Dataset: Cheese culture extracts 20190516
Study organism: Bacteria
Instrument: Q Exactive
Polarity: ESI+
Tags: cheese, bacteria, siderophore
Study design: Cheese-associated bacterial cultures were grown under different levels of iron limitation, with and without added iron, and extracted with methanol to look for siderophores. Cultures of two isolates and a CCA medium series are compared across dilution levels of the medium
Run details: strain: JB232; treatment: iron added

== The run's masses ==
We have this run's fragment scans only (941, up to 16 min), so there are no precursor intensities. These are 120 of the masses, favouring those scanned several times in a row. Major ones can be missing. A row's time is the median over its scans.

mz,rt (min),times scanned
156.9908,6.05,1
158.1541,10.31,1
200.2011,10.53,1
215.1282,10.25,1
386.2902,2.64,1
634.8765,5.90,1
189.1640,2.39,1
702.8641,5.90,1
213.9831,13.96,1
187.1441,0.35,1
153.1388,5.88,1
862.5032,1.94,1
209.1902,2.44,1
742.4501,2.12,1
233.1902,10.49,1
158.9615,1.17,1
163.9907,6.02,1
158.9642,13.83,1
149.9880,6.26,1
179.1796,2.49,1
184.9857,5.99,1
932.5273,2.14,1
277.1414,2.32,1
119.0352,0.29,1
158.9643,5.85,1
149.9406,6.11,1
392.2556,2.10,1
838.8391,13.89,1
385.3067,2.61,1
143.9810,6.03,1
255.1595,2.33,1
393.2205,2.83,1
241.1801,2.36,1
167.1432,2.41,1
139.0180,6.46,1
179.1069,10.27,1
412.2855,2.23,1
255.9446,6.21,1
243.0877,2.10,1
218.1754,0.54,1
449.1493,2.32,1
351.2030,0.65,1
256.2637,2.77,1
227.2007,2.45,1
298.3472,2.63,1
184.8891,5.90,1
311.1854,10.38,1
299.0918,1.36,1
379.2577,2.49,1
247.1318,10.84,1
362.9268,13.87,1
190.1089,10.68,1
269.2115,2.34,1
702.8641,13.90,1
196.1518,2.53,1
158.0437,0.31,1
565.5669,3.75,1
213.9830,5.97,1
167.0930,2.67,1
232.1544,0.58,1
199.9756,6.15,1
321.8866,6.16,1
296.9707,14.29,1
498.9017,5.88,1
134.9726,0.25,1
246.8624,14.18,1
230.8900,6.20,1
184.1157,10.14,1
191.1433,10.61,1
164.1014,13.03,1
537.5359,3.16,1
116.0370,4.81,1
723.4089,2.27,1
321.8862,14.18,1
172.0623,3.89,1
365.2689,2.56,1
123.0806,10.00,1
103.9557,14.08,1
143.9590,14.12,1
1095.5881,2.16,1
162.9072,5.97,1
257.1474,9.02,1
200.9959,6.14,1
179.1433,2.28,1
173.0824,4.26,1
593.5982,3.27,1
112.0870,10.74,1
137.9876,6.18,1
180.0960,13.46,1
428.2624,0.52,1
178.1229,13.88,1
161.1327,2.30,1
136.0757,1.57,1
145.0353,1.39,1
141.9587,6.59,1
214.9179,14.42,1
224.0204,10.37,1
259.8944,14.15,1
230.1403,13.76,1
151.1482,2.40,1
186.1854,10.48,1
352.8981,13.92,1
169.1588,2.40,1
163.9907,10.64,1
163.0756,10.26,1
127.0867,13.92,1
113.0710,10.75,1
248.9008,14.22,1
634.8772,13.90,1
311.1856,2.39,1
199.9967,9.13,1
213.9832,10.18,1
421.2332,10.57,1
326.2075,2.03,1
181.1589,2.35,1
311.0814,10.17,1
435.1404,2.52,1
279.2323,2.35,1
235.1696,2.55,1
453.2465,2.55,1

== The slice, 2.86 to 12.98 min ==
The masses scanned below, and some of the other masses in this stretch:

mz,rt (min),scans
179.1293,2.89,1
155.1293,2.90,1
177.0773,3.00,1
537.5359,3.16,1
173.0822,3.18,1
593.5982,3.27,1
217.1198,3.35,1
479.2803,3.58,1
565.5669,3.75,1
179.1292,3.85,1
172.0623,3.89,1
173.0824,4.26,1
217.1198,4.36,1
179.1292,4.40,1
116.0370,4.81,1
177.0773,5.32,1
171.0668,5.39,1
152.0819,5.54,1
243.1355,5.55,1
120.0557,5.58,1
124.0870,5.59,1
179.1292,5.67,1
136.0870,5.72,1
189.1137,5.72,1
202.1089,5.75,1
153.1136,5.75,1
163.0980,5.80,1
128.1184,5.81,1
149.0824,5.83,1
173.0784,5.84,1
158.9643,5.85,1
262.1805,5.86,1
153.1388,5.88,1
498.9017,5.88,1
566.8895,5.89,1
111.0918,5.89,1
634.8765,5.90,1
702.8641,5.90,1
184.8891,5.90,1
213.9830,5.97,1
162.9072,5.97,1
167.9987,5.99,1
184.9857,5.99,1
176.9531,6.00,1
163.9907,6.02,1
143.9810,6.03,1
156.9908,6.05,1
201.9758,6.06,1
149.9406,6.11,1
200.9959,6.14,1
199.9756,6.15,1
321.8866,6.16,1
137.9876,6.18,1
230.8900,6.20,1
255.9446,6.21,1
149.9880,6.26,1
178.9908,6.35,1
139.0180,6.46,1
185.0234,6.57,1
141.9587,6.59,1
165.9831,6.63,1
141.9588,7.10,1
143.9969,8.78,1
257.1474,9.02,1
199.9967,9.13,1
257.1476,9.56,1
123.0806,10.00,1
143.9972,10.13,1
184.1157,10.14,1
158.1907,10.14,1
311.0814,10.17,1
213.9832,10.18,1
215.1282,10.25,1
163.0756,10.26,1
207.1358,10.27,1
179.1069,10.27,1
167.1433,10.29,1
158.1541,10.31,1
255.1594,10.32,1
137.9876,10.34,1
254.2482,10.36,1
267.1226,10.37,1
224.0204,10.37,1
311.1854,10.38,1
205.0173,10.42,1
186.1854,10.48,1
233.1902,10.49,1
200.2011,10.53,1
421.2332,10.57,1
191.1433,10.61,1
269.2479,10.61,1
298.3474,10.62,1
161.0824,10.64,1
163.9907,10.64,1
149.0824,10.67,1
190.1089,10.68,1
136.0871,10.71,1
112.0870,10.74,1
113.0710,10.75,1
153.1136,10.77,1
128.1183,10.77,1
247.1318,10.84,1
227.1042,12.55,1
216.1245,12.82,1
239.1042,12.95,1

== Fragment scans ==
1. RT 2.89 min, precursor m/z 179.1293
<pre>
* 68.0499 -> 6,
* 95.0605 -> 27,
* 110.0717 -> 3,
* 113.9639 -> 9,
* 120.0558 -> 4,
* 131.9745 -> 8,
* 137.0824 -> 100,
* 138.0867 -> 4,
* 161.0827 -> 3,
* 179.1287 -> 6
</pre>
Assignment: C9H15N4+; most likely C9H14N4 as [M+H]+. No structure assigned. Confidence 0.75.
Assigned peaks: m/z 179.1287 C9H15N4+ (precursor) | m/z 137.0824 C6H9N4+ loss of C3H6 | m/z 120.0558 C6H6N3+ loss of C3H9N | m/z 95.0605 C5H7N2+ loss of C4H8N2 | m/z 68.0499 C4H6N+

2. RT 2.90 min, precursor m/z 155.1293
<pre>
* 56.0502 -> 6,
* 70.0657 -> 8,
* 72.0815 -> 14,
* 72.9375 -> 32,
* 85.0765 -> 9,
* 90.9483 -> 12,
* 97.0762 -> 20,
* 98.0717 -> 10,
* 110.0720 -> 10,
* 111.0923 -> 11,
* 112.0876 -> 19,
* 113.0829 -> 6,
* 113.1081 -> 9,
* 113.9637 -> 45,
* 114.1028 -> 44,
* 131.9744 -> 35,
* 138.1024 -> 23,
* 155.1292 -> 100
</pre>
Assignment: The ion is C7H15N4+. Confidence 1.00.
Assigned peaks: m/z 155.1292 C7H15N4+ (precursor) | m/z 138.1024 C7H12N3+ loss of NH3 | m/z 114.1028 C5H12N3+ loss of C2H3N | m/z 113.1081 C6H13N2+ loss of CH2N2 | m/z 113.0829 C4H9N4+ loss of C3H6 | m/z 112.0876 C5H10N3+ loss of C2H5N | m/z 111.0923 C6H11N2+ loss of CH4N2 | m/z 110.0720 C5H8N3+ loss of C2H7N | m/z 98.0717 C4H8N3+ loss of C3H7N | m/z 97.0762 C5H9N2+ loss of C2H6N2 | m/z 85.0765 C4H9N2+ loss of C3H6N2 | m/z 72.0815 C4H10N+ loss of C3H5N3 | m/z 70.0657 C4H8N+ loss of C3H7N3 | m/z 56.0502 C3H6N+ loss of C4H9N3

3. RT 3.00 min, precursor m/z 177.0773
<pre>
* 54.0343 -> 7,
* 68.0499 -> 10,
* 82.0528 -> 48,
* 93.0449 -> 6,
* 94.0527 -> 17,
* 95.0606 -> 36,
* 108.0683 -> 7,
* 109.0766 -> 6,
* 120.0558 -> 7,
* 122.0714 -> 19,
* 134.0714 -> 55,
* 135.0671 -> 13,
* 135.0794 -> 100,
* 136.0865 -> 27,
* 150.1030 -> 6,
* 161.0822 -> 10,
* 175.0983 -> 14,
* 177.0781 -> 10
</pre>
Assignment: Ion formula probably C8H9N4O+. Confidence 0.85.
Assigned peaks: m/z 177.0781 C8H9N4O+ (precursor) | m/z 135.0794 C7H9N3+• | m/z 135.0671 C6H7N4+ loss of C2H2O | m/z 134.0714 C7H8N3+ loss of HNCO | m/z 122.0714 C6H8N3+ loss of C2HNO | m/z 120.0558 C6H6N3+ loss of C2H3NO | m/z 109.0766 C6H9N2+ loss of C2N2O | m/z 95.0606 C5H7N2+ loss of C3H2N2O | m/z 94.0527 C5H6N2+• | m/z 93.0449 C5H5N2+ loss of C3H4N2O | m/z 68.0499 C4H6N+ | m/z 54.0343 C3H4N+

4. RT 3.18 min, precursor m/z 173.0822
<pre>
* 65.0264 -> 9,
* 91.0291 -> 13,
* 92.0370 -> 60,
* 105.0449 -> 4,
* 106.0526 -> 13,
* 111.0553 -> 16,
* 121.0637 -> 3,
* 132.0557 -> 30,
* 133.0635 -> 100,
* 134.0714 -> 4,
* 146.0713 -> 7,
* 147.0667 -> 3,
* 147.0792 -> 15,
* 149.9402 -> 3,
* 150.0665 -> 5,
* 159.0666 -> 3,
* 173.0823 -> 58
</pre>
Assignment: Ion formula probably C9H9N4+. The call may need more than this one scan. Confidence 0.84.
Assigned peaks: m/z 173.0823 C9H9N4+ (precursor) | m/z 147.0792 C8H9N3+• | m/z 146.0713 C8H8N3+ loss of HCN | m/z 133.0635 C7H7N3+• | m/z 132.0557 C7H6N3+ loss of C2H3N | m/z 106.0526 C6H6N2+• | m/z 105.0449 C6H5N2+ loss of C3H4N2 | m/z 92.0370 C5H4N2+• | m/z 91.0291 C5H3N2+ loss of C4H6N2

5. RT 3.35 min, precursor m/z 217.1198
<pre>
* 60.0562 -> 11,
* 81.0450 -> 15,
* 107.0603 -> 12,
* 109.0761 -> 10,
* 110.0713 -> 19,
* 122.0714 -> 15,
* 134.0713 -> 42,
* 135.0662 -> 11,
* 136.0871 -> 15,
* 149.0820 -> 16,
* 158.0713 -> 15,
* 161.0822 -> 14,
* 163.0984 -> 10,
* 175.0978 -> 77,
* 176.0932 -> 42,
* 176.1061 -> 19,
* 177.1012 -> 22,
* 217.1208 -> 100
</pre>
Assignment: Ion formula probably C10H13N6+. Confidence 0.81.
Assigned peaks: m/z 217.1208 C10H13N6+ (precursor) | m/z 177.1012 C8H11N5+• | m/z 176.1061 C9H12N4+• | m/z 176.0932 C8H10N5+ loss of C2H3N | m/z 175.0978 C9H11N4+ loss of CH2N2 | m/z 163.0984 C8H11N4+ loss of C2H2N2 | m/z 161.0822 C8H9N4+ loss of C2H4N2 | m/z 158.0713 C9H8N3+ loss of CH5N3 | m/z 149.0820 C7H9N4+ loss of C3H4N2 | m/z 136.0871 C7H10N3+ loss of C3H3N3 | m/z 135.0662 C6H7N4+ loss of C4H6N2 | m/z 134.0713 C7H8N3+ loss of C3H5N3 | m/z 122.0714 C6H8N3+ loss of C4H5N3 | m/z 110.0713 C5H8N3+ | m/z 109.0761 C6H9N2+ | m/z 107.0603 C6H7N2+ | m/z 81.0450 C4H5N2+

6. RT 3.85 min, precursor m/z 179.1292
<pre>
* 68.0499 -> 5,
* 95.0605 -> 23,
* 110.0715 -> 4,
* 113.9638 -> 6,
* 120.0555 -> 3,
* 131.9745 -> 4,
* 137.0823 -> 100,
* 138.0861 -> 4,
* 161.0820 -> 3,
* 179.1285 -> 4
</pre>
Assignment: The ion is C9H15N4+. Confidence 1.00.
Assigned peaks: m/z 179.1285 C9H15N4+ (precursor) | m/z 137.0823 C6H9N4+ loss of C3H6 | m/z 95.0605 C5H7N2+ loss of C4H8N2 | m/z 68.0499 C4H6N+

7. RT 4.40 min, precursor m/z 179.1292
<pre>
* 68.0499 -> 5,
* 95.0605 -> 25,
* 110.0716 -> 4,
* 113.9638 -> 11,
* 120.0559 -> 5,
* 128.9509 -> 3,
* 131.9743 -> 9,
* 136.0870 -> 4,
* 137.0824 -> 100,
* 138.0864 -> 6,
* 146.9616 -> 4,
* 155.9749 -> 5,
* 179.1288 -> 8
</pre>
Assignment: The ion is C9H15N4+. Confidence 1.00.
Assigned peaks: m/z 179.1288 C9H15N4+ (precursor) | m/z 137.0824 C6H9N4+ loss of C3H6 | m/z 120.0559 C6H6N3+ loss of C3H9N | m/z 110.0716 C5H8N3+ loss of C4H7N | m/z 95.0605 C5H7N2+ loss of C4H8N2 | m/z 68.0499 C4H6N+

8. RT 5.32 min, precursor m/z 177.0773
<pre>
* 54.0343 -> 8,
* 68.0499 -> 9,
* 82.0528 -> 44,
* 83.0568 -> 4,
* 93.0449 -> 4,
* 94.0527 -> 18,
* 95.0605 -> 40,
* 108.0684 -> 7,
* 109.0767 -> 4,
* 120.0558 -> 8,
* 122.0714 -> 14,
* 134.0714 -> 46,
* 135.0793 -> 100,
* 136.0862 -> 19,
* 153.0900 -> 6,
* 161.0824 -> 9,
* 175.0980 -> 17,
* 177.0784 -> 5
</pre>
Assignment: Ion formula probably C8H9N4O+. Confidence 0.85.
Assigned peaks: m/z 177.0784 C8H9N4O+ (precursor) | m/z 135.0793 C7H9N3+• | m/z 134.0714 C7H8N3+ loss of HNCO | m/z 122.0714 C6H8N3+ loss of C2HNO | m/z 120.0558 C6H6N3+ loss of C2H3NO | m/z 109.0767 C6H9N2+ loss of C2N2O | m/z 95.0605 C5H7N2+ loss of C3H2N2O | m/z 94.0527 C5H6N2+• | m/z 93.0449 C5H5N2+ loss of C3H4N2O | m/z 68.0499 C4H6N+ | m/z 54.0343 C3H4N+

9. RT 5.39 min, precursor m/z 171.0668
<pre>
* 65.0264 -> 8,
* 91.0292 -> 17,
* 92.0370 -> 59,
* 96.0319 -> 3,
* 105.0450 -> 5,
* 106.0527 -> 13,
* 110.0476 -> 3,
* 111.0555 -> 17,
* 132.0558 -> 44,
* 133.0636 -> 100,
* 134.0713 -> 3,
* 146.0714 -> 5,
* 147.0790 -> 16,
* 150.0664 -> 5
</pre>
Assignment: Ion formula probably C9H7N4+. Another ion of the same compound would help confirm this.

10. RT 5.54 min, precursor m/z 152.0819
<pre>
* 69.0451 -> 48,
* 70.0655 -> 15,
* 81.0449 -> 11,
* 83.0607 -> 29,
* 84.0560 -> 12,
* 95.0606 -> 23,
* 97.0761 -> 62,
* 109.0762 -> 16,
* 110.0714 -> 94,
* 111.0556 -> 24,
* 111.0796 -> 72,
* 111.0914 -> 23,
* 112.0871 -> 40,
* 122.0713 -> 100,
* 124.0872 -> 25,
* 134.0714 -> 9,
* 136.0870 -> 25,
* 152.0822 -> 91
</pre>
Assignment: The ion is C7H10N3O+. Confidence 1.00.
Assigned peaks: m/z 152.0822 C7H10N3O+ (precursor) | m/z 134.0714 C7H8N3+ loss of H2O | m/z 124.0872 C6H10N3+ loss of CO | m/z 122.0713 C6H8N3+ loss of CH2O | m/z 111.0556 C5H7N2O+ loss of C2H3N | m/z 110.0714 C5H8N3+ loss of C2H2O | m/z 109.0762 C6H9N2+ loss of HNCO | m/z 97.0761 C5H9N2+ loss of C2HNO | m/z 95.0606 C5H7N2+ loss of C2H3NO | m/z 84.0560 C3H6N3+ loss of C4H4O | m/z 83.0607 C4H7N2+ loss of C3H3NO | m/z 81.0449 C4H5N2+ loss of C3H5NO | m/z 70.0655 C4H8N+ loss of C3H2N2O | m/z 69.0451 C3H5N2+ loss of C4H5NO

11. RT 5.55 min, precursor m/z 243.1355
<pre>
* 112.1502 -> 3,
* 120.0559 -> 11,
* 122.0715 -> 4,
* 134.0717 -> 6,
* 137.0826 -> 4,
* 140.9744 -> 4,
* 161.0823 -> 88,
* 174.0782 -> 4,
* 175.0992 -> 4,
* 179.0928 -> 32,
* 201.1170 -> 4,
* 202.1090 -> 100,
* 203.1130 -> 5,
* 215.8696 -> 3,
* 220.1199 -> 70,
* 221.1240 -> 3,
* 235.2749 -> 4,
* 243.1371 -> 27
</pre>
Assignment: The ion is C12H15N6+. Another ion of the same compound would help confirm this. Confidence 0.98.
Assigned peaks: m/z 243.1371 C12H15N6+ (precursor) | m/z 202.1090 C10H12N5+ loss of C2H3N | m/z 174.0782 C8H8N5+ loss of C4H7N | m/z 161.0823 C8H9N4+ loss of C4H6N2 | m/z 134.0717 C7H8N3+ | m/z 122.0715 C6H8N3+ | m/z 120.0559 C6H6N3+

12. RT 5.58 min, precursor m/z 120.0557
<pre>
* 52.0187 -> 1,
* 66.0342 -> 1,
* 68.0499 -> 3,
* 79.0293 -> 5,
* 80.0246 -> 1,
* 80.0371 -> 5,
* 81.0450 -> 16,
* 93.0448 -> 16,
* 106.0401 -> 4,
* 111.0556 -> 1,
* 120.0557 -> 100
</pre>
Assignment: The ion is C6H6N3+. Confidence 1.00.
Assigned peaks: m/z 120.0557 C6H6N3+ (precursor) | m/z 106.0401 C5H4N3+ loss of CH2 | m/z 93.0448 C5H5N2+ loss of HCN | m/z 81.0450 C4H5N2+ loss of C2HN | m/z 80.0371 C4H4N2+• | m/z 79.0293 C4H3N2+ loss of C2H3N | m/z 66.0342 C4H4N+ loss of C2H2N2 | m/z 52.0187 C3H2N+ loss of C3H4N2

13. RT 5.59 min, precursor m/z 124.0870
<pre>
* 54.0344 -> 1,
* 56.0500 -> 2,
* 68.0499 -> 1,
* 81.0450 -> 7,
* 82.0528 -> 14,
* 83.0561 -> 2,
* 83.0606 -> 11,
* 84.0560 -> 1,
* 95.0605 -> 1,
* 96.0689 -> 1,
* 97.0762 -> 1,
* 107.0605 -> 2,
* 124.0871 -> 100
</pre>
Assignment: The ion is C6H10N3+. Confidence 1.00.
Assigned peaks: m/z 124.0871 C6H10N3+ (precursor) | m/z 107.0605 C6H7N2+ loss of NH3 | m/z 97.0762 C5H9N2+ loss of HCN | m/z 95.0605 C5H7N2+ loss of CH3N | m/z 83.0606 C4H7N2+ loss of C2H3N | m/z 81.0450 C4H5N2+ loss of C2H5N | m/z 68.0499 C4H6N+ loss of C2H4N2 | m/z 56.0500 C3H6N+ loss of C3H4N2 | m/z 54.0344 C3H4N+ loss of C3H6N2

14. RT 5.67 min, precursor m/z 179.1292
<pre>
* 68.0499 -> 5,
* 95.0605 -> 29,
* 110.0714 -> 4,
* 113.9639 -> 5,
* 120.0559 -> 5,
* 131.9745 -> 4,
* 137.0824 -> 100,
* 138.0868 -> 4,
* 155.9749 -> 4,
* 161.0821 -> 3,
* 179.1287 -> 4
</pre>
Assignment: The ion is C9H15N4+. Confidence 1.00.
Assigned peaks: m/z 179.1287 C9H15N4+ (precursor) | m/z 137.0824 C6H9N4+ loss of C3H6 | m/z 120.0559 C6H6N3+ loss of C3H9N | m/z 110.0714 C5H8N3+ loss of C4H7N | m/z 95.0605 C5H7N2+ loss of C4H8N2 | m/z 68.0499 C4H6N+

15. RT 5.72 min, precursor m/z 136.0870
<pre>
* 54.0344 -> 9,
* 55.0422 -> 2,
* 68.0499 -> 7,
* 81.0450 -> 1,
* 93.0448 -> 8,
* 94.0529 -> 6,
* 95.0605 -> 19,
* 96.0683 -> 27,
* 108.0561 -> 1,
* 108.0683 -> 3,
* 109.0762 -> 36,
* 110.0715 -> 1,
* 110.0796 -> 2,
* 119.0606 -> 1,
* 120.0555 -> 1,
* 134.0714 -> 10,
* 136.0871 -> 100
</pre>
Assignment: The ion is C7H10N3+. Confidence 1.00.
Assigned peaks: m/z 136.0871 C7H10N3+ (precursor) | m/z 109.0762 C6H9N2+ loss of HCN | m/z 95.0605 C5H7N2+ loss of C2H3N | m/z 94.0529 C5H6N2+• | m/z 93.0448 C5H5N2+ loss of C2H5N | m/z 68.0499 C4H6N+ loss of C3H4N2 | m/z 54.0344 C3H4N+ loss of C4H6N2

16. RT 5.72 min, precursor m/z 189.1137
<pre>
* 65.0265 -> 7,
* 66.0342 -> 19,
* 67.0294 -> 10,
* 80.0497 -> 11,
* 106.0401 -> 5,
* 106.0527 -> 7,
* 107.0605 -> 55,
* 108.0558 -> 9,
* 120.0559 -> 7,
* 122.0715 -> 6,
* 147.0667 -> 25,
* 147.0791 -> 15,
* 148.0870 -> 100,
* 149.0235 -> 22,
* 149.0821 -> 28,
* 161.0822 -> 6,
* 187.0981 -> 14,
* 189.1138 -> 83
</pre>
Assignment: The ion is C10H13N4+. Confidence 0.97.
Assigned peaks: m/z 189.1138 C10H13N4+ (precursor) | m/z 161.0822 C8H9N4+ loss of C2H4 | m/z 149.0821 C7H9N4+ loss of C3H4 | m/z 148.0870 C8H10N3+ loss of C2H3N | m/z 147.0791 C8H9N3+• | m/z 147.0667 C7H7N4+ loss of C3H6 | m/z 122.0715 C6H8N3+ loss of C4H5N | m/z 120.0559 C6H6N3+ loss of C4H7N | m/z 108.0558 C5H6N3+ loss of C5H7N | m/z 107.0605 C6H7N2+ loss of C4H6N2 | m/z 106.0401 C5H4N3+ loss of C5H9N | m/z 80.0497 C5H6N+ | m/z 67.0294 C3H3N2+ | m/z 66.0342 C4H4N+

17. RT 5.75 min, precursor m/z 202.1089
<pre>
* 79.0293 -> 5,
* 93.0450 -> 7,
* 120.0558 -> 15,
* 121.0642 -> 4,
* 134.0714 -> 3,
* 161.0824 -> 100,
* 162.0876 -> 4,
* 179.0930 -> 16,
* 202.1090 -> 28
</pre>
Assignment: The ion is C10H12N5+. Confidence 0.99.
Assigned peaks: m/z 202.1090 C10H12N5+ (precursor) | m/z 161.0824 C8H9N4+ loss of C2H3N | m/z 120.0558 C6H6N3+ loss of C4H6N2 | m/z 93.0450 C5H5N2+ | m/z 79.0293 C4H3N2+

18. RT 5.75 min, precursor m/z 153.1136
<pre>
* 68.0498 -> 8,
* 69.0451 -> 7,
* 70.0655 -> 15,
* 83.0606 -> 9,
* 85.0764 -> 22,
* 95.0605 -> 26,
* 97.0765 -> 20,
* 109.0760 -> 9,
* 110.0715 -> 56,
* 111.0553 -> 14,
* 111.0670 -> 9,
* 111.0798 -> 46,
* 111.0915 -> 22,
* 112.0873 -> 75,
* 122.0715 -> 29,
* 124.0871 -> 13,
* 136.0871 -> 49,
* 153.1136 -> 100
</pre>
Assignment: The ion is C7H13N4+. Confidence 0.98.
Assigned peaks: m/z 153.1136 C7H13N4+ (precursor) | m/z 136.0871 C7H10N3+ loss of NH3 | m/z 124.0871 C6H10N3+ loss of CH3N | m/z 122.0715 C6H8N3+ loss of CH5N | m/z 112.0873 C5H10N3+ loss of C2H3N | m/z 111.0915 C6H11N2+ loss of CH2N2 | m/z 111.0670 C4H7N4+ loss of C3H6 | m/z 110.0715 C5H8N3+ loss of C2H5N | m/z 109.0760 C6H9N2+ loss of CH4N2 | m/z 97.0765 C5H9N2+ loss of C2H4N2 | m/z 95.0605 C5H7N2+ loss of C2H6N2 | m/z 85.0764 C4H9N2+ loss of C3H4N2 | m/z 83.0606 C4H7N2+ loss of C3H6N2 | m/z 70.0655 C4H8N+ loss of C3H5N3 | m/z 69.0451 C3H5N2+ loss of C4H8N2 | m/z 68.0498 C4H6N+ loss of C3H7N3

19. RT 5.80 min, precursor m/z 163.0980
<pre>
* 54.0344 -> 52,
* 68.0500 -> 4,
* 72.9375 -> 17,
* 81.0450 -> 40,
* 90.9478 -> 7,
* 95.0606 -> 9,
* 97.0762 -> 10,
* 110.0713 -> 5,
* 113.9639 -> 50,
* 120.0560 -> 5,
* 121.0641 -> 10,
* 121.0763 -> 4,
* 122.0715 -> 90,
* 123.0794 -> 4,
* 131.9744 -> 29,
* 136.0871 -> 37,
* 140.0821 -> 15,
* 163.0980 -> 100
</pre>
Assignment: The ion is C8H11N4+. Confidence 1.00.
Assigned peaks: m/z 163.0980 C8H11N4+ (precursor) | m/z 136.0871 C7H10N3+ loss of HCN | m/z 122.0715 C6H8N3+ loss of C2H3N | m/z 121.0763 C7H9N2+ loss of CH2N2 | m/z 121.0641 C6H7N3+• | m/z 120.0560 C6H6N3+ loss of C2H5N | m/z 110.0713 C5H8N3+ loss of C3H3N | m/z 97.0762 C5H9N2+ loss of C3H2N2 | m/z 95.0606 C5H7N2+ loss of C3H4N2 | m/z 81.0450 C4H5N2+ loss of C4H6N2 | m/z 68.0500 C4H6N+ loss of C4H5N3 | m/z 54.0344 C3H4N+

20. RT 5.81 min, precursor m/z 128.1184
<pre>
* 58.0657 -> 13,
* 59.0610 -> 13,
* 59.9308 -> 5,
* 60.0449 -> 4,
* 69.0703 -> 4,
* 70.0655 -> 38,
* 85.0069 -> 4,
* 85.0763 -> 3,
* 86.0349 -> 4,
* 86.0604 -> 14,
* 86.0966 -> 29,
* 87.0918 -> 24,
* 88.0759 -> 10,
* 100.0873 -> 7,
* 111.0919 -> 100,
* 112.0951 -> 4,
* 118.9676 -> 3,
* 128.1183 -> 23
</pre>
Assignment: The ion is C6H14N3+. Confidence 1.00.
Assigned peaks: m/z 128.1183 C6H14N3+ (precursor) | m/z 111.0919 C6H11N2+ loss of NH3 | m/z 100.0873 C4H10N3+ loss of C2H4 | m/z 87.0918 C4H11N2+ loss of C2H3N | m/z 86.0966 C5H12N+ loss of CH2N2 | m/z 70.0655 C4H8N+ loss of C2H6N2 | m/z 59.0610 C2H7N2+ loss of C4H7N | m/z 58.0657 C3H8N+ loss of C3H6N2

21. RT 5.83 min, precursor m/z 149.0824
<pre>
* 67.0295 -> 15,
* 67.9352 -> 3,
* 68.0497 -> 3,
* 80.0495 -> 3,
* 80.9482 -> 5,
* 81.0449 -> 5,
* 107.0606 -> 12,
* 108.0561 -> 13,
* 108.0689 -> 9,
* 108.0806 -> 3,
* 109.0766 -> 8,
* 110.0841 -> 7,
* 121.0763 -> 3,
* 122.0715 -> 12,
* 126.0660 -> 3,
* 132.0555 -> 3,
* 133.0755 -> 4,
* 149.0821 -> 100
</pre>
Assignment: The ion is C7H9N4+. Confidence 0.99.
Assigned peaks: m/z 149.0821 C7H9N4+ (precursor) | m/z 132.0555 C7H6N3+ loss of NH3 | m/z 122.0715 C6H8N3+ loss of HCN | m/z 109.0766 C6H9N2+ loss of CN2 | m/z 108.0689 C6H8N2+• | m/z 108.0561 C5H6N3+ loss of C2H3N | m/z 107.0606 C6H7N2+ loss of CH2N2 | m/z 81.0449 C4H5N2+ loss of C3H4N2 | m/z 80.0495 C5H6N+ loss of C2H3N3 | m/z 68.0497 C4H6N+ loss of C3H3N3 | m/z 67.0295 C3H3N2+ loss of C4H6N2

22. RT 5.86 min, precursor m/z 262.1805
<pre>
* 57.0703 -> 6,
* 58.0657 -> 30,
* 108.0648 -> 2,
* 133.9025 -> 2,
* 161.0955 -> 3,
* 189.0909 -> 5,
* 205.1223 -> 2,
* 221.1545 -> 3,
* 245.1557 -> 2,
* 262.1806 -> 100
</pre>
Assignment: The ion is C16H24NO2+. Confidence 1.00.
Assigned peaks: m/z 262.1806 C16H24NO2+ (precursor) | m/z 221.1545 C14H21O2+ loss of C2H3N | m/z 205.1223 C13H17O2+ loss of C3H7N | m/z 189.0909 C12H13O2+ loss of C4H11N | m/z 161.0955 C11H13O+ | m/z 58.0657 C3H8N+ | m/z 57.0703 C4H9+

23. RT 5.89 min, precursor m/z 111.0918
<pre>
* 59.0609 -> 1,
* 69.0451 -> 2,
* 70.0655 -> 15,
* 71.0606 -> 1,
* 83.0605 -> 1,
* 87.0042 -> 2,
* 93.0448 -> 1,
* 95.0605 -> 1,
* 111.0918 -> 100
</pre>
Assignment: The ion is C6H11N2+. Confidence 1.00.
Assigned peaks: m/z 111.0918 C6H11N2+ (precursor) | m/z 95.0605 C5H7N2+ loss of CH4 | m/z 83.0605 C4H7N2+ loss of C2H4 | m/z 70.0655 C4H8N+ loss of C2H3N | m/z 69.0451 C3H5N2+ loss of C3H6 | m/z 59.0609 C2H7N2+ loss of C4H4

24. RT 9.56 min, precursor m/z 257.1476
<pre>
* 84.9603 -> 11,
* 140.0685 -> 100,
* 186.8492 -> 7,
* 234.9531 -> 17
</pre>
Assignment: The ion is C10H22N2NaO4+. Confidence 0.98.
Assigned peaks: m/z 140.0685 C5H11NNaO2+

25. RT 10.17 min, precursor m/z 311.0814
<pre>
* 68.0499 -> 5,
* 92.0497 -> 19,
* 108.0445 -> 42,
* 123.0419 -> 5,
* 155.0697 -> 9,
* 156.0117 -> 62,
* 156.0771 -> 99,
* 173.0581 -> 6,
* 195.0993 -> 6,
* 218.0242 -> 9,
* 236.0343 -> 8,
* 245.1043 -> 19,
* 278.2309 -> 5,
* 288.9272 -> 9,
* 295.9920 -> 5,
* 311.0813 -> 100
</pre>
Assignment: [M+H]+ of Sulfadimethoxine (C12H14N4O4S); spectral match. COc1cc(NS(=O)(=O)c2ccc(N)cc2)nc(OC)n1 Stereochemistry is not determined.
Assigned peaks: m/z 311.0813 C12H15N4O4S+ (precursor) | m/z 245.1043 C12H13N4O2+ loss of H2O2S | m/z 218.0242 C6H8N3O4S+ loss of C6H7N | m/z 156.0771 C6H10N3O2+ | m/z 156.0117 C6H6NO2S+ | m/z 155.0697 C8H11O3+ | m/z 108.0445 C6H6NO+ | m/z 92.0497 C6H6N+

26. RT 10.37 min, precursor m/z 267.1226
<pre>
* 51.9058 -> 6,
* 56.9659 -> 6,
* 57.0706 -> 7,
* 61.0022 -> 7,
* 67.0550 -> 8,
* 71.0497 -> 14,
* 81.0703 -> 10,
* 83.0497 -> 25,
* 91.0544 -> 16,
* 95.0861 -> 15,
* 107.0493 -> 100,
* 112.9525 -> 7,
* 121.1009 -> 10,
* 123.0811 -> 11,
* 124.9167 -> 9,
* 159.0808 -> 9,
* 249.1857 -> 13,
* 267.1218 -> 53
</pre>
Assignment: The ion is C14H19O5+. Confidence 0.99.
Assigned peaks: m/z 267.1218 C14H19O5+ (precursor) | m/z 159.0808 C11H11O+ | m/z 123.0811 C8H11O+ | m/z 121.1009 C9H13+ | m/z 107.0493 C7H7O+ | m/z 95.0861 C7H11+ | m/z 91.0544 C7H7+ | m/z 83.0497 C5H7O+ | m/z 81.0703 C6H9+ | m/z 71.0497 C4H7O+ | m/z 67.0550 C5H7+ | m/z 57.0706 C4H9+

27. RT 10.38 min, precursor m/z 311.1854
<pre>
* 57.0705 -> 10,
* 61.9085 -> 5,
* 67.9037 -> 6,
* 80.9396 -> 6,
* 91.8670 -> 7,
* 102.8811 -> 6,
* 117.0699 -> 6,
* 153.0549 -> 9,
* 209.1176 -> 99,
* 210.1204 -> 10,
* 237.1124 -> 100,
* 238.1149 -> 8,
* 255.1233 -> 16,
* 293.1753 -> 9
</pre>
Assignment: Ion formula probably C17H27O5+. Confidence 0.83.
Assigned peaks: m/z 293.1753 C17H25O4+ loss of H2O | m/z 255.1233 C13H19O5+ loss of C4H8 | m/z 237.1124 C13H17O4+ loss of C4H10O | m/z 209.1176 C12H17O3+ | m/z 153.0549 C8H9O3+ | m/z 117.0699 C9H9+ | m/z 57.0705 C4H9+

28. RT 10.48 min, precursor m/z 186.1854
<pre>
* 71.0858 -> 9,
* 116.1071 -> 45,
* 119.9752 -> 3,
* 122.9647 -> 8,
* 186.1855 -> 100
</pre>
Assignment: C11H24NO+; most likely C11H23NO as [M+H]+. No structure assigned. Confidence 0.99.
Possible structures for C11H23NO [M+H]+ (probability): CCC(C)CNC(=O)C(C)C(C)C (in silico): 0.15 | 3-methyl-N-(2-methylbutyl)pentanamide, CCC(C)CNC(=O)CC(C)CC: 0.09 | N-[(2S)-2-methylbutyl]hexanamide, CCCCCC(=O)NCC(C)CC: 0.05 | N-pentylhexanamide, CCCCCNC(=O)CCCCC: 0.03 | not listed: 0.68
Assigned peaks: m/z 186.1855 C11H24NO+ (precursor) | m/z 116.1071 C6H14NO+ loss of C5H10 | m/z 71.0858 C5H11+

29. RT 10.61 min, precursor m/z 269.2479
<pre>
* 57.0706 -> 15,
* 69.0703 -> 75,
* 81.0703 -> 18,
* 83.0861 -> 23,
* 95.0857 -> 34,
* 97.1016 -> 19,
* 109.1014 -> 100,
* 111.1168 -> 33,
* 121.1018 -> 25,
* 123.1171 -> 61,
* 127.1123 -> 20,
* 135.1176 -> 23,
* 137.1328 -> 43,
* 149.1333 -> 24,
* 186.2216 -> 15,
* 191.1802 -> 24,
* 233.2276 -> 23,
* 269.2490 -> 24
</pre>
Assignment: C17H33O2+; most likely C17H32O2 as [M+H]+. No structure assigned. Confidence 0.85.
Possible structures for C17H32O2 [M+H]+ (probability): CC(O)CC1C(C)(O)CCC2C(C)(C)CCCC21C: 0.16 | not listed: 0.84
Assigned peaks: m/z 269.2490 C17H33O2+ (precursor) | m/z 233.2276 C17H29+ loss of 2 H2O | m/z 191.1802 C14H23+ | m/z 137.1328 C10H17+ | m/z 135.1176 C10H15+ | m/z 127.1123 C8H15O+ | m/z 123.1171 C9H15+ | m/z 121.1018 C9H13+ | m/z 111.1168 C8H15+ | m/z 109.1014 C8H13+ | m/z 97.1016 C7H13+ | m/z 95.0857 C7H11+ | m/z 83.0861 C6H11+ | m/z 81.0703 C6H9+ | m/z 69.0703 C5H9+ | m/z 57.0706 C4H9+

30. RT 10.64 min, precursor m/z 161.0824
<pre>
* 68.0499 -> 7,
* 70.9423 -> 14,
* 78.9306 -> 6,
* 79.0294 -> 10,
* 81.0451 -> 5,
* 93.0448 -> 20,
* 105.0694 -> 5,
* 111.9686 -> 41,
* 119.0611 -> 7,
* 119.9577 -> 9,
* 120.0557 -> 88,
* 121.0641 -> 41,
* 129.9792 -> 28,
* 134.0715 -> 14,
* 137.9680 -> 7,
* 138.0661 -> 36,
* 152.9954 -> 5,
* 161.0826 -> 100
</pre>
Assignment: The ion is C8H9N4+. Confidence 0.93.
Assigned peaks: m/z 161.0826 C8H9N4+ (precursor) | m/z 134.0715 C7H8N3+ loss of HCN | m/z 121.0641 C6H7N3+• | m/z 120.0557 C6H6N3+ loss of C2H3N | m/z 119.0611 C7H7N2+ loss of CH2N2 | m/z 93.0448 C5H5N2+ loss of C3H4N2 | m/z 81.0451 C4H5N2+ loss of C4H4N2 | m/z 79.0294 C4H3N2+ loss of C4H6N2 | m/z 68.0499 C4H6N+ loss of C4H3N3

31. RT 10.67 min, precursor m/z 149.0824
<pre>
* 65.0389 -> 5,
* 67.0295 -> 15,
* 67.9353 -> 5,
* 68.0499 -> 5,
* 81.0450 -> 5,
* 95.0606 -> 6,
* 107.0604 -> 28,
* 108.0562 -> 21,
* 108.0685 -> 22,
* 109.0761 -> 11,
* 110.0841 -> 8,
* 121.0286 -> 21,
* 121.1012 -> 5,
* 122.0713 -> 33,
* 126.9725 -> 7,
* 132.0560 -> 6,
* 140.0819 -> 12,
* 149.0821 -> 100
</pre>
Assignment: The ion is C7H9N4+. Confidence 1.00.
Assigned peaks: m/z 149.0821 C7H9N4+ (precursor) | m/z 132.0560 C7H6N3+ loss of NH3 | m/z 122.0713 C6H8N3+ loss of HCN | m/z 109.0761 C6H9N2+ loss of CN2 | m/z 108.0685 C6H8N2+• | m/z 108.0562 C5H6N3+ loss of C2H3N | m/z 107.0604 C6H7N2+ loss of CH2N2 | m/z 95.0606 C5H7N2+ loss of C2H2N2 | m/z 81.0450 C4H5N2+ loss of C3H4N2 | m/z 68.0499 C4H6N+ loss of C3H3N3 | m/z 67.0295 C3H3N2+ loss of C4H6N2 | m/z 65.0389 C5H5+ loss of C2H4N4

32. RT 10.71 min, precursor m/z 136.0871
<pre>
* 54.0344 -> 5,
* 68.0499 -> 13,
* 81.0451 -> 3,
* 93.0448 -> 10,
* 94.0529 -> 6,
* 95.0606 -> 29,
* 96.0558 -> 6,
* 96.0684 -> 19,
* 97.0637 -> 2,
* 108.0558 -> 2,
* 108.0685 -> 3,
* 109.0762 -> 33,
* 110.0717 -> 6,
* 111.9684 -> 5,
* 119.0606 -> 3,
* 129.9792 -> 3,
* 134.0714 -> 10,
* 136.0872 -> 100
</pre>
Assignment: The ion is C7H10N3+. Confidence 1.00.
Assigned peaks: m/z 136.0872 C7H10N3+ (precursor) | m/z 119.0606 C7H7N2+ loss of NH3 | m/z 110.0717 C5H8N3+ loss of C2H2 | m/z 109.0762 C6H9N2+ loss of HCN | m/z 108.0558 C5H6N3+ loss of C2H4 | m/z 96.0558 C4H6N3+ loss of C3H4 | m/z 95.0606 C5H7N2+ loss of C2H3N | m/z 94.0529 C5H6N2+• | m/z 93.0448 C5H5N2+ loss of C2H5N | m/z 81.0451 C4H5N2+ loss of C3H5N | m/z 68.0499 C4H6N+ loss of C3H4N2 | m/z 54.0344 C3H4N+ loss of C4H6N2

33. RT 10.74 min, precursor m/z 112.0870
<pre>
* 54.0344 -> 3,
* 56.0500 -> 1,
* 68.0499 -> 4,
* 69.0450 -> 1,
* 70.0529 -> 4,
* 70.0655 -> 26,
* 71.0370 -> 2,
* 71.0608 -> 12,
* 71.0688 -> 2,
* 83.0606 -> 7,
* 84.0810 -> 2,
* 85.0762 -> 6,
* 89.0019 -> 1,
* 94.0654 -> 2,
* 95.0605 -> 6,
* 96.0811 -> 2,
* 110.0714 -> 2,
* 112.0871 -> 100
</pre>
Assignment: The ion is C5H10N3+. Confidence 1.00.
Assigned peaks: m/z 112.0871 C5H10N3+ (precursor) | m/z 95.0605 C5H7N2+ loss of NH3 | m/z 85.0762 C4H9N2+ loss of HCN | m/z 83.0606 C4H7N2+ loss of CH3N | m/z 71.0608 C3H7N2+ loss of C2H3N | m/z 70.0655 C4H8N+ loss of CH2N2 | m/z 69.0450 C3H5N2+ loss of C2H5N | m/z 68.0499 C4H6N+ loss of CH4N2 | m/z 56.0500 C3H6N+ loss of C2H4N2 | m/z 54.0344 C3H4N+ loss of C2H6N2

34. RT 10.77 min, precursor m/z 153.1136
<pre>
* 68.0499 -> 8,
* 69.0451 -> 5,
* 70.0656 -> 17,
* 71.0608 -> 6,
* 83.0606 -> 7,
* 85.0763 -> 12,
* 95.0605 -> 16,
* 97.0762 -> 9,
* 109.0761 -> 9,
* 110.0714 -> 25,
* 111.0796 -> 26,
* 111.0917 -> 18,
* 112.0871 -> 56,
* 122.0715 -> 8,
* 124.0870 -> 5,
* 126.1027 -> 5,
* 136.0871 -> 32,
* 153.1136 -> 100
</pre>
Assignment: The ion is C7H13N4+. Confidence 1.00.
Assigned peaks: m/z 153.1136 C7H13N4+ (precursor) | m/z 136.0871 C7H10N3+ loss of NH3 | m/z 126.1027 C6H12N3+ loss of HCN | m/z 124.0870 C6H10N3+ loss of CH3N | m/z 122.0715 C6H8N3+ loss of CH5N | m/z 112.0871 C5H10N3+ loss of C2H3N | m/z 111.0917 C6H11N2+ loss of CH2N2 | m/z 110.0714 C5H8N3+ loss of C2H5N | m/z 109.0761 C6H9N2+ loss of CH4N2 | m/z 97.0762 C5H9N2+ loss of C2H4N2 | m/z 95.0605 C5H7N2+ loss of C2H6N2 | m/z 85.0763 C4H9N2+ loss of C3H4N2 | m/z 83.0606 C4H7N2+ loss of C3H6N2 | m/z 71.0608 C3H7N2+ loss of C4H6N2 | m/z 70.0656 C4H8N+ loss of C3H5N3 | m/z 69.0451 C3H5N2+ loss of C4H8N2 | m/z 68.0499 C4H6N+ loss of C3H7N3

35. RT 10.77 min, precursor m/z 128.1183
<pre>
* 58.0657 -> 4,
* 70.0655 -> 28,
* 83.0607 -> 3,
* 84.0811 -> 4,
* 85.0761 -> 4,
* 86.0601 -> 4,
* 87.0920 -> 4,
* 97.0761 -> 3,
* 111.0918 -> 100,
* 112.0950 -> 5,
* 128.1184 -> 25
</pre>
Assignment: The ion is C6H14N3+. Confidence 1.00.
Possible structures for C6H13N3 [M+H]+ (probability): (2-methyl-1,4,5,6-tetrahydropyrimidin-6-yl)methanamine, CC1=NCCC(CN)N1: 0.06 | 3-(3-aminopropylamino)propanenitrile, N#CCCNCCCN: 0.06 | not listed: 0.88
Assigned peaks: m/z 128.1184 C6H14N3+ (precursor) | m/z 111.0918 C6H11N2+ loss of NH3 | m/z 85.0761 C4H9N2+ loss of C2H5N | m/z 84.0811 C5H10N+ loss of CH4N2 | m/z 70.0655 C4H8N+ loss of C2H6N2 | m/z 58.0657 C3H8N+ loss of C3H6N2

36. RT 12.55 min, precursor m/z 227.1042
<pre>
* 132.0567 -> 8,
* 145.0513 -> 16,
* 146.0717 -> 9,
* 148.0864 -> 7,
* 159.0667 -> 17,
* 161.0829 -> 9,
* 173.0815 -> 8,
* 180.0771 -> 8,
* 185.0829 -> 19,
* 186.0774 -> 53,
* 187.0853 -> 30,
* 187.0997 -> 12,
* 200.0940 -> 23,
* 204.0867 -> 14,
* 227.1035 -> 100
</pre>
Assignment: Ion formula probably C11H11N6+. Confidence 0.80.
Assigned peaks: m/z 227.1035 C11H11N6+ (precursor) | m/z 200.0940 C10H10N5+ loss of HCN | m/z 187.0853 C9H9N5+• | m/z 186.0774 C9H8N5+ loss of C2H3N | m/z 185.0829 C10H9N4+ loss of CH2N2 | m/z 173.0815 C9H9N4+ loss of C2H2N2 | m/z 161.0829 C8H9N4+ loss of C3H2N2 | m/z 159.0667 C8H7N4+ loss of C3H4N2 | m/z 146.0717 C8H8N3+ loss of C3H3N3 | m/z 145.0513 C7H5N4+ loss of C4H6N2 | m/z 132.0567 C7H6N3+ loss of C4H5N3

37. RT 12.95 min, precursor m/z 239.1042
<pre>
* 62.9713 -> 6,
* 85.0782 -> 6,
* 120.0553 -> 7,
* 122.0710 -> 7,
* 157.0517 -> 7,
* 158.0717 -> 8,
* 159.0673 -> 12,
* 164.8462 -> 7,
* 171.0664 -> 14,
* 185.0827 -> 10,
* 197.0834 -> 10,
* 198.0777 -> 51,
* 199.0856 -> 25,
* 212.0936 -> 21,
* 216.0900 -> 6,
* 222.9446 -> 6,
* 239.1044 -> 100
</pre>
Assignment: Ion formula probably C12H11N6+. Confidence 0.79.
Assigned peaks: m/z 239.1044 C12H11N6+ (precursor) | m/z 212.0936 C11H10N5+ loss of HCN | m/z 199.0856 C10H9N5+• | m/z 198.0777 C10H8N5+ loss of C2H3N | m/z 197.0834 C11H9N4+ loss of CH2N2 | m/z 185.0827 C10H9N4+ loss of C2H2N2 | m/z 171.0664 C9H7N4+ loss of C3H4N2 | m/z 159.0673 C8H7N4+ loss of C4H4N2 | m/z 158.0717 C9H8N3+ loss of C3H3N3 | m/z 157.0517 C8H5N4+ loss of C4H6N2 | m/z 122.0710 C6H8N3+ | m/z 120.0553 C6H6N3+

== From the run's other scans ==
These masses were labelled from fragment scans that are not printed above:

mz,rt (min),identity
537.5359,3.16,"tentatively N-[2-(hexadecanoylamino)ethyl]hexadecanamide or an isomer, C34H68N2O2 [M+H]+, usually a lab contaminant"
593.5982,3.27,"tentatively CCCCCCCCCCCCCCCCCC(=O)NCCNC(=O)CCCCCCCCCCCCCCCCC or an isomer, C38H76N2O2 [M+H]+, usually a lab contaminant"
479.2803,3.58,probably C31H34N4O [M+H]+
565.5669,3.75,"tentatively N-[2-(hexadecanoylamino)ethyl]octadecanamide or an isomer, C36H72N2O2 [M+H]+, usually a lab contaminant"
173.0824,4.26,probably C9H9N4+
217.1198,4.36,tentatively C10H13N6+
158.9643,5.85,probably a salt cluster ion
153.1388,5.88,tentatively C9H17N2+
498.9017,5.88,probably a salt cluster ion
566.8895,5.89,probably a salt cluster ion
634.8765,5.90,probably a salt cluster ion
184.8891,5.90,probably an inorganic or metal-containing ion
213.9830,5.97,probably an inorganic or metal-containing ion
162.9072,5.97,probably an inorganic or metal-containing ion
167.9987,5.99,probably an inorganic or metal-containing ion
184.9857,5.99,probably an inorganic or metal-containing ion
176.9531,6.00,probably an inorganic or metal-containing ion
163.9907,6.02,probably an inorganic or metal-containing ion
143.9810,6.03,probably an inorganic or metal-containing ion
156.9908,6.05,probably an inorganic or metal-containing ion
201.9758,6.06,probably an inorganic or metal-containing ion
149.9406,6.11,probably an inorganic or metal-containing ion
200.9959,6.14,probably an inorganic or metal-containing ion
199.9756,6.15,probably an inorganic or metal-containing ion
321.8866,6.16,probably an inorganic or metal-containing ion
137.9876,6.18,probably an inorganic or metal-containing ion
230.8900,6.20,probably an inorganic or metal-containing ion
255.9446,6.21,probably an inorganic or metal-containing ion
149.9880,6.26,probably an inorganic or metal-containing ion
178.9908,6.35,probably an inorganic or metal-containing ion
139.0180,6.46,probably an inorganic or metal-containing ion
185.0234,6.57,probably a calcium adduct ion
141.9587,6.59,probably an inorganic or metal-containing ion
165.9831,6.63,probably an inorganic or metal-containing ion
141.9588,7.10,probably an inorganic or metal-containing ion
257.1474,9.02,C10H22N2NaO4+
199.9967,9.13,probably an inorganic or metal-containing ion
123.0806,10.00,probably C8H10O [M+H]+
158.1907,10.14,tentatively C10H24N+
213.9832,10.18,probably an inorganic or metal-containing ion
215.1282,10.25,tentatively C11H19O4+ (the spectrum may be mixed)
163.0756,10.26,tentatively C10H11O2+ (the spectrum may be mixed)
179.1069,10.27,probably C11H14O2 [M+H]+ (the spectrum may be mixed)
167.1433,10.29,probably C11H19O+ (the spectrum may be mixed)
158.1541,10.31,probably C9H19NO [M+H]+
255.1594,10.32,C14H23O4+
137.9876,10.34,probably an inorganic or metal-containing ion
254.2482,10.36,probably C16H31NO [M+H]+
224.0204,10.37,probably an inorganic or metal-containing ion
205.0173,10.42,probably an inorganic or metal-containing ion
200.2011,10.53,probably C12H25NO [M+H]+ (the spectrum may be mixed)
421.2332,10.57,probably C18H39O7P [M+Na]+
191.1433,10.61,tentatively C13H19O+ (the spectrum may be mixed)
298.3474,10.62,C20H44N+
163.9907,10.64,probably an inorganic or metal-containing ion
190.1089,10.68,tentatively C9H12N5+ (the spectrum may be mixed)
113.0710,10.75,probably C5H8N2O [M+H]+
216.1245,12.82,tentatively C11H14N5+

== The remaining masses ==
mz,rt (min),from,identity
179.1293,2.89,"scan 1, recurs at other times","probably C9H14N4 [M+H]+ (perhaps background, or a peak's tail)"
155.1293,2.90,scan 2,C7H15N4+
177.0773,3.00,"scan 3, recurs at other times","tentatively C8H9N4O+ (perhaps background, or a peak's tail)"
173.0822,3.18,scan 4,tentatively C9H9N4+
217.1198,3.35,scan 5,tentatively C10H13N6+
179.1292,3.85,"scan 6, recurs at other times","C9H15N4+ (perhaps background, or a peak's tail)"
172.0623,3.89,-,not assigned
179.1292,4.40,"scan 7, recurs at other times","C9H15N4+ (perhaps background, or a peak's tail)"
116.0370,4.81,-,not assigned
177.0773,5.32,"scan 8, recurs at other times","tentatively C8H9N4O+ (perhaps background, or a peak's tail)"
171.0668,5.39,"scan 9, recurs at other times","tentatively C9H7N4+ (perhaps background, or a peak's tail)"
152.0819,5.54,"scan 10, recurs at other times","C7H10N3O+ (perhaps background, or a peak's tail)"
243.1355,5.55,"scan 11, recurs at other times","probably C12H15N6+ (perhaps background, or a peak's tail)"
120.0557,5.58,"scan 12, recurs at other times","C6H6N3+ (perhaps background, or a peak's tail)"
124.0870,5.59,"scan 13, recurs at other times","C6H10N3+ (perhaps background, or a peak's tail)"
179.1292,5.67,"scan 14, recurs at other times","C9H15N4+ (perhaps background, or a peak's tail)"
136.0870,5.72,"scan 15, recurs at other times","C7H10N3+ (perhaps background, or a peak's tail)"
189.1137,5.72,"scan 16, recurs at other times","C10H13N4+ (perhaps background, or a peak's tail)"
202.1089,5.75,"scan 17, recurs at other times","C10H12N5+ (perhaps background, or a peak's tail)"
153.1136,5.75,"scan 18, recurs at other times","C7H13N4+ (perhaps background, or a peak's tail)"
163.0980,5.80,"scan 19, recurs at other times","C8H11N4+ (perhaps background, or a peak's tail)"
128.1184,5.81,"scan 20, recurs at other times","C6H14N3+ (perhaps background, or a peak's tail)"
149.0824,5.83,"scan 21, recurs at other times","C7H9N4+ (perhaps background, or a peak's tail)"
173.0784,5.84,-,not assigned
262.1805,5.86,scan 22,C16H24NO2+
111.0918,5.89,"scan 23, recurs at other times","C6H11N2+ (perhaps background, or a peak's tail)"
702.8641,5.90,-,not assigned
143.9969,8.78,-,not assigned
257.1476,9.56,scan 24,C10H22N2NaO4+
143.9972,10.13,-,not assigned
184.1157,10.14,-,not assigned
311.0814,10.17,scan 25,"putatively Sulfadimethoxine, C12H14N4O4S [M+H]+, often an added standard"
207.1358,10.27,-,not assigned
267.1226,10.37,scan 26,C14H19O5+
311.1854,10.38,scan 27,tentatively C17H27O5+
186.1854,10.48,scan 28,probably C11H23NO [M+H]+
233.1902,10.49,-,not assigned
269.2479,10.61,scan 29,probably C17H32O2 [M+H]+
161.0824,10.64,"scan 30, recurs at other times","C8H9N4+ (perhaps background, or a peak's tail)"
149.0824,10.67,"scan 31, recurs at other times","C7H9N4+ (perhaps background, or a peak's tail)"
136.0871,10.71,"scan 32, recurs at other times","C7H10N3+ (perhaps background, or a peak's tail)"
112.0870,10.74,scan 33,C5H10N3+
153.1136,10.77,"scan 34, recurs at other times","C7H13N4+ (perhaps background, or a peak's tail)"
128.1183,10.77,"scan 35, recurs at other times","C6H14N3+ (perhaps background, or a peak's tail)"
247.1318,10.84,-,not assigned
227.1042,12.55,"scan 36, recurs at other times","tentatively C11H11N6+ (perhaps background, or a peak's tail)"
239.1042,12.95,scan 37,tentatively C12H11N6+